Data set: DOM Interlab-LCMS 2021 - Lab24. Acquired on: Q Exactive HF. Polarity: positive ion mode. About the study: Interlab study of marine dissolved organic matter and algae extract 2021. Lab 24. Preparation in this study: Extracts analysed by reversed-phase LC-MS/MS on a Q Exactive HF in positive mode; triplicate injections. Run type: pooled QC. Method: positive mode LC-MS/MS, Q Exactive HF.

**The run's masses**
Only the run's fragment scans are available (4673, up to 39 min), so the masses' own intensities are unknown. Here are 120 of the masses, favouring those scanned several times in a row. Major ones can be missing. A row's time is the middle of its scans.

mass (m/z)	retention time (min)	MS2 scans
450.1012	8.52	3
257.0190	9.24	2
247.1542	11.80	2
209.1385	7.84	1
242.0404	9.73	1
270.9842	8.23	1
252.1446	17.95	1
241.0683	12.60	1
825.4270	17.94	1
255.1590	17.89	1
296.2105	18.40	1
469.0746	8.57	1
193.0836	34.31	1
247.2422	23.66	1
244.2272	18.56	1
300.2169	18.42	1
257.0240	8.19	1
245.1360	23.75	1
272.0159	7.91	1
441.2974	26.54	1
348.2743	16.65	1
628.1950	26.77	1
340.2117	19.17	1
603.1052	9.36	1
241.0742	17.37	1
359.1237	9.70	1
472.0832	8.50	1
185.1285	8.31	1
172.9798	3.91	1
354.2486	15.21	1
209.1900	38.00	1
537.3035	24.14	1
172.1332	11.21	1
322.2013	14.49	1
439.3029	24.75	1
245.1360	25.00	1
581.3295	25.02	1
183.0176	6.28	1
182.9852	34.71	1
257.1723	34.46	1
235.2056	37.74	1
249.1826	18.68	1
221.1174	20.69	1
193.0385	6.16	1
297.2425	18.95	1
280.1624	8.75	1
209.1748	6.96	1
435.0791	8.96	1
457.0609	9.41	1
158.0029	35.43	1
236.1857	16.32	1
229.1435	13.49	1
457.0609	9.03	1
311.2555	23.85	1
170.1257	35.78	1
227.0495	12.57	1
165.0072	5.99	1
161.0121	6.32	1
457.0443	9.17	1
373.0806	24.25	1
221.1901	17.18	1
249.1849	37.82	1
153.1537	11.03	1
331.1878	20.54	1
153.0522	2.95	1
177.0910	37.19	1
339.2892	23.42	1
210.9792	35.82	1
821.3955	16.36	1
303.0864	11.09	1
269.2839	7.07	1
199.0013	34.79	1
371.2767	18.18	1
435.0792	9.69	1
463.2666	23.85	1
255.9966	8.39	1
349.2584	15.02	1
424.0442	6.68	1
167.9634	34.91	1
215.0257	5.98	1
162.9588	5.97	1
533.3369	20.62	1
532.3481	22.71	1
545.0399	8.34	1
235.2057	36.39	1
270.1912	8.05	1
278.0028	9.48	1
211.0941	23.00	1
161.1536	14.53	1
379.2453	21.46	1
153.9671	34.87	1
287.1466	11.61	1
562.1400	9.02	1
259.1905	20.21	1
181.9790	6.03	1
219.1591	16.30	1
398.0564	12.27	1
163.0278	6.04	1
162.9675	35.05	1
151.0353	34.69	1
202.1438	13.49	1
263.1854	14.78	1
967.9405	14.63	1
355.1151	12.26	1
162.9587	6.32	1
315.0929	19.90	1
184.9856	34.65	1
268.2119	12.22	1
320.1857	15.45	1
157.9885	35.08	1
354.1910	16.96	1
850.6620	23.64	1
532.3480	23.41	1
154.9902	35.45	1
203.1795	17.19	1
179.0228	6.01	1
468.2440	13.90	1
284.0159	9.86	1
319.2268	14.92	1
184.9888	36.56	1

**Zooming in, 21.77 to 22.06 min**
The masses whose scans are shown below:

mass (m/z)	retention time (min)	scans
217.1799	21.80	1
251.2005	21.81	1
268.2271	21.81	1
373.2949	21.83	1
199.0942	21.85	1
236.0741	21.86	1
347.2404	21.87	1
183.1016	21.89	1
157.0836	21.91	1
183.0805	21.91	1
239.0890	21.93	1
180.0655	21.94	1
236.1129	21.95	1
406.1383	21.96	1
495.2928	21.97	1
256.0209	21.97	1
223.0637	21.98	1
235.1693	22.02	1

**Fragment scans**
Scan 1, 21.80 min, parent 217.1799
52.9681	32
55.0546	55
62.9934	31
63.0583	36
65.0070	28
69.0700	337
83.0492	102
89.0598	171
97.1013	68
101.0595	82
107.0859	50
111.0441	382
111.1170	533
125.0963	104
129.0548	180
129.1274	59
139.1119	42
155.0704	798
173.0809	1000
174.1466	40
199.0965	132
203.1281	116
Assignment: C12H25O3+; most likely C12H24O3 as [M+H]+. No structure assigned.

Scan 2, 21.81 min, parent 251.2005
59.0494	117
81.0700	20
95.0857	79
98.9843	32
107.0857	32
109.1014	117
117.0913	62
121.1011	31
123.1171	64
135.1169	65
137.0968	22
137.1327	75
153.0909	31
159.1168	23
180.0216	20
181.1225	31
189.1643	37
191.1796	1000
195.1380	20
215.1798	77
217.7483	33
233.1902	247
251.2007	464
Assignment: C16H26O2, seen as [M+H]+. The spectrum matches Sclareolide, CC1(C)CCCC2(C)C1CCC1(C)OC(=O)CC12 (MSI level 2). Class: Organoheterocyclic compounds > Naphthofurans.
Peaks:
- 81.0700 C6H9+
- 95.0857 C7H11+
- 107.0857 C8H11+
- 109.1014 C8H13+
- 121.1011 C9H13+
- 123.1171 C9H15+
- 135.1169 C10H15+
- 137.0968 C9H13O+
- 137.1327 C10H17+
- 153.0909 C9H13O2+
- 181.1225 C11H17O2+
- 189.1643 C14H21+
- 191.1796 C14H23+
- 195.1380 C12H19O2+
- 215.1798 C16H23+
- 233.1902 C16H25O+
- 251.2007 C16H27O2+ (precursor)

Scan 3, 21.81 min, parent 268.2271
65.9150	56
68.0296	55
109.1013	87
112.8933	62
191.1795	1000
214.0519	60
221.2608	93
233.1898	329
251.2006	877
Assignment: Elutes with scan 2, and together they fit one molecule, C16H26O2, as [M+H]+ there and [M+NH4]+ here. The ion is then C16H30NO2+.
Peaks:
- 109.1013 C8H13+
- 191.1795 C14H23+
- 233.1898 C16H25O+
- 251.2006 C16H27O2+

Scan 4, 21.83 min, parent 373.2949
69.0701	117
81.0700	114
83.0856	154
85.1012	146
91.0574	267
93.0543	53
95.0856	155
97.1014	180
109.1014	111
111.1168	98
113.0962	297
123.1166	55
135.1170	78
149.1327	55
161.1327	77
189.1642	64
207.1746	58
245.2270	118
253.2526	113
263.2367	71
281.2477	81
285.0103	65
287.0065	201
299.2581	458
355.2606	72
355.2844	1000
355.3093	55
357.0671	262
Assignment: Tentatively the lipid MG 18:1;O (C21H40O5, [M+H]+).
Peaks:
- 69.0701 C5H9+
- 81.0700 C6H9+
- 83.0856 C6H11+
- 85.1012 C6H13+
- 93.0543 C3H9O3+
- 95.0856 C7H11+
- 97.1014 C7H13+
- 109.1014 C8H13+
- 111.1168 C8H15+
- 113.0962 C7H13O+
- 123.1166 C9H15+
- 135.1170 C10H15+
- 149.1327 C11H17+
- 161.1327 C12H17+
- 189.1642 C14H21+
- 245.2270 C18H29+
- 253.2526 C17H33O+
- 263.2367 C18H31O+
- 281.2477 C18H33O2+
- 299.2581 C18H35O3+
- 355.2844 C21H39O4+

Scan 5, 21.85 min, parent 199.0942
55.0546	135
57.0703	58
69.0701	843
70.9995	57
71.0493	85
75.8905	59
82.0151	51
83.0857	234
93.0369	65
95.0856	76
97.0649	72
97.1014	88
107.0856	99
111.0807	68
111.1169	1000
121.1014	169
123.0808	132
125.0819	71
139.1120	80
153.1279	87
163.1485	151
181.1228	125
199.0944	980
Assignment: Best ion formula, uncertain: C8H16NaO4+.
Peaks:
- 55.0546 C4H7+
- 57.0703 C4H9+
- 69.0701 C5H9+
- 71.0493 C4H7O+
- 83.0857 C6H11+
- 95.0856 C7H11+
- 97.0649 C6H9O+
- 97.1014 C7H13+
- 107.0856 C8H11+
- 111.0807 C7H11O+
- 123.0808 C8H11O+
- 199.0944 C8H16NaO4+ (precursor)

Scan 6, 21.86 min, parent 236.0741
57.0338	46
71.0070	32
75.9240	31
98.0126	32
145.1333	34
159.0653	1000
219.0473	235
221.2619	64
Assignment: Best ion formula, uncertain: C12H14NO2S+. Another ion of the same compound would help confirm this. Some main peaks are unassigned, so the spectrum may be mixed.

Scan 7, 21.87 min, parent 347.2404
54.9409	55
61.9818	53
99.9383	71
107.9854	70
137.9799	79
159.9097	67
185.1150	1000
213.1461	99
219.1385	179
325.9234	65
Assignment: Ion formula C16H36NaO6+; adduct and structure open.
Peaks:
- 185.1150 C8H18NaO3+
- 213.1461 C10H22NaO3+

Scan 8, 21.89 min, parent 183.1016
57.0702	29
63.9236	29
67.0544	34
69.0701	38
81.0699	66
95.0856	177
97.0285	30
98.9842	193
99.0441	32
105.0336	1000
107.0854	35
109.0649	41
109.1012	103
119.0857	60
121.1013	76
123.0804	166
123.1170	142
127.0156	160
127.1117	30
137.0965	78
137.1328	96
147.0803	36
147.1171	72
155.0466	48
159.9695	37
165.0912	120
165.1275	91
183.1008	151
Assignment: C10H15O3+; most likely C10H14O3 as [M+H]+. No structure assigned.
Peaks:
- 81.0699 C6H9+
- 95.0856 C7H11+
- 105.0336 C7H5O+
- 109.0649 C7H9O+
- 109.1012 C8H13+
- 119.0857 C9H11+
- 121.1013 C9H13+
- 123.0804 C8H11O+
- 137.0965 C9H13O+
- 165.0912 C10H13O2+
- 183.1008 C10H15O3+ (precursor)

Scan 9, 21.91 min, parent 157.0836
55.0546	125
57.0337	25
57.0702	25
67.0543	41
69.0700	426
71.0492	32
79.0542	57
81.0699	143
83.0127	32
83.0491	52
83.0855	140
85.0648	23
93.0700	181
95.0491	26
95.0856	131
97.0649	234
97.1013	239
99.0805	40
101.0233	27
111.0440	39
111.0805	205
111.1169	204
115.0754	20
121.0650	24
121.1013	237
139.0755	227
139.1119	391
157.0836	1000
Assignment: C6H14NaO3+; most likely C6H14O3 as [M+Na]+. No structure assigned.

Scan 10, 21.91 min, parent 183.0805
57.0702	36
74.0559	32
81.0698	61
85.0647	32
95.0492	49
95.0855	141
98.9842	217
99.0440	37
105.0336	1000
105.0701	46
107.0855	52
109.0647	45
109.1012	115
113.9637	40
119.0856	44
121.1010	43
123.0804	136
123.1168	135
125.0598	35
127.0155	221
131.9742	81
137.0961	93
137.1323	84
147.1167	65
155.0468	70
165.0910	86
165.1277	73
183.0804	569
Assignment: C13H11O+; most likely C13H10O as [M+H]+. No structure assigned.
Ranked candidates for C13H10O [M+H]+:
- 43% Benzophenone, O=C(c1ccccc1)c1ccccc1
- 57% other
Peaks:
- 95.0492 C6H7O+
- 105.0336 C7H5O+
- 183.0804 C13H11O+ (precursor)

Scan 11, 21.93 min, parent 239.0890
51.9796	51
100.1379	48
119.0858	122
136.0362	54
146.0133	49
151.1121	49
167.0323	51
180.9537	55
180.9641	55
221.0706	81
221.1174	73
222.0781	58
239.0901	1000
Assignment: Ion formula C10H16NaO5+; adduct and structure open. Another ion of the same compound would help confirm this.

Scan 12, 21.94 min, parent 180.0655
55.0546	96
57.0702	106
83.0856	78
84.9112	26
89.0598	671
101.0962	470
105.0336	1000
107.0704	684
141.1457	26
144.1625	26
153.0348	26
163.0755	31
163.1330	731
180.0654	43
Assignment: Ion formula C9H10NO3+; adduct and structure open. Some main peaks are unassigned, so the spectrum may be mixed.

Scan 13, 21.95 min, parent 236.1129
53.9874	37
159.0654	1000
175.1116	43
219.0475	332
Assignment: [M+NH4]+ of C9H14O6; a weak lead is triacetin, CC(=O)OCC(COC(C)=O)OC(C)=O or something close to it.
Ranked candidates for C9H14O6 [M+NH4]+:
- 41% triacetin, CC(=O)OCC(COC(C)=O)OC(C)=O
- 59% other
Peaks:
- 159.0654 C7H11O4+

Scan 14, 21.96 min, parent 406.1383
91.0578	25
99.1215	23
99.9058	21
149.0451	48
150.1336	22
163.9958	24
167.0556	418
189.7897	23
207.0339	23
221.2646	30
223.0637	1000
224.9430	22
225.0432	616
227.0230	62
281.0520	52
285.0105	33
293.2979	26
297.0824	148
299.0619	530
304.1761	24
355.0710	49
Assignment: Reads as siloxane background ion.

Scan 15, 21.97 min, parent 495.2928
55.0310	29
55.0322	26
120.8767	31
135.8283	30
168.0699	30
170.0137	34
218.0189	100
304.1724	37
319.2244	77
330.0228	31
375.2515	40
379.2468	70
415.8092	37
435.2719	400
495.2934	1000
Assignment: C25H44NaO8+; most likely C25H44O8 as [M+Na]+. No structure assigned. Class: Fatty Acyls.
Peaks:
- 319.2244 C18H32NaO3+
- 375.2515 C21H36NaO4+
- 379.2468 C20H36NaO5+
- 435.2719 C23H40NaO6+
- 495.2934 C25H44NaO8+ (precursor)

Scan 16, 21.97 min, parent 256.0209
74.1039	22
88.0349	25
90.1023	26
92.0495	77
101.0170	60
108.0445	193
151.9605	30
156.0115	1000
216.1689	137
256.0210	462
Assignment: Tentatively Sulfathiazole, Nc1ccc(S(=O)(=O)Nc2nccs2)cc1 (C9H9N3O2S2, [M+H]+). Class: Benzene and substituted derivatives.
Ranked candidates for C9H9N3O2S2 [M+H]+:
- 67% Sulfathiazole, Nc1ccc(S(=O)(=O)Nc2nccs2)cc1
- 33% other
Peaks:
- 92.0495 C6H6N+
- 101.0170 C3H5N2S+
- 108.0445 C6H6NO+
- 156.0115 C6H6NO2S+
- 256.0210 C9H10N3O2S2+ (precursor)

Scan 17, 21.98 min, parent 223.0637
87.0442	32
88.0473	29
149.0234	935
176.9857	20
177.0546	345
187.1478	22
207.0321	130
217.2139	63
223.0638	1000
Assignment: Likely calcium adduct ion: CaC10H15O3+.

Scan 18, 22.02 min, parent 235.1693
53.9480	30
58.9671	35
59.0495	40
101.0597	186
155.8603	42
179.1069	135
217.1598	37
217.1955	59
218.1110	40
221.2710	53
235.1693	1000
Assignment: Ion formula C15H23O2+; adduct and structure open.
Ranked candidates for C15H22O2 [M+H]+:
- 14% Petasol, C=C(C)C1CC2(C)C(=CC1=O)CCC(O)C2C
- 86% other
Peaks:
- 59.0495 C3H7O+
- 101.0597 C5H9O2+
- 179.1069 C11H15O2+
- 217.1598 C15H21O+
- 235.1693 C15H23O2+ (precursor)

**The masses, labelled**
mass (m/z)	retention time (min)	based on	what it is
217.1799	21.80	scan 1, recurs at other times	probably C12H24O3 [M+H]+ (perhaps background, or a peak's tail)
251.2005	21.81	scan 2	putatively Sclareolide, C16H26O2 [M+H]+
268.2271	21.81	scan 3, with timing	probably [M+NH4]+ of the molecule that gives 251.2005 (putatively Sclareolide)
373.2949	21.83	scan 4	tentatively MG 18:1;O, C21H40O5 [M+H]+
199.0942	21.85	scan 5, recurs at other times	tentatively C8H16NaO4+ (perhaps background, or a peak's tail)
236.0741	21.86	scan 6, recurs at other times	tentatively C12H14NO2S+ (the spectrum may be mixed) (perhaps background, or a peak's tail)
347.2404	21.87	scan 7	C16H36NaO6+
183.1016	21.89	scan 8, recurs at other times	probably C10H14O3 [M+H]+ (perhaps background, or a peak's tail)
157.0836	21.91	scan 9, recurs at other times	probably C6H14O3 [M+Na]+ (perhaps background, or a peak's tail)
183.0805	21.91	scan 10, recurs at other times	probably C13H10O [M+H]+ (perhaps background, or a peak's tail)
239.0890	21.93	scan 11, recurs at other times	probably C10H16NaO5+ (perhaps background, or a peak's tail)
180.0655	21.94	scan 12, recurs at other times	probably C9H10NO3+ (the spectrum may be mixed) (perhaps background, or a peak's tail)
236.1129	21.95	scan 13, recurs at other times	tentatively triacetin or an isomer, C9H14O6 [M+NH4]+ (perhaps background, or a peak's tail)
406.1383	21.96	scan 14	probably a siloxane background ion
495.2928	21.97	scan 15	probably C25H44O8 [M+Na]+
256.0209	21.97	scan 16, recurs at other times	tentatively Sulfathiazole, C9H9N3O2S2 [M+H]+, often an added standard (perhaps background, or a peak's tail)
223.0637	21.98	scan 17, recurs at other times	probably a calcium adduct ion (perhaps background, or a peak's tail)
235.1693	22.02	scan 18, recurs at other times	C15H23O2+ (perhaps background, or a peak's tail)

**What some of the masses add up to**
- At 21.81 min, 2 masses probably come from one molecule, putatively Sclareolide (C16H26O2): 251.2005 [M+H]+ and 268.2271 [M+NH4]+.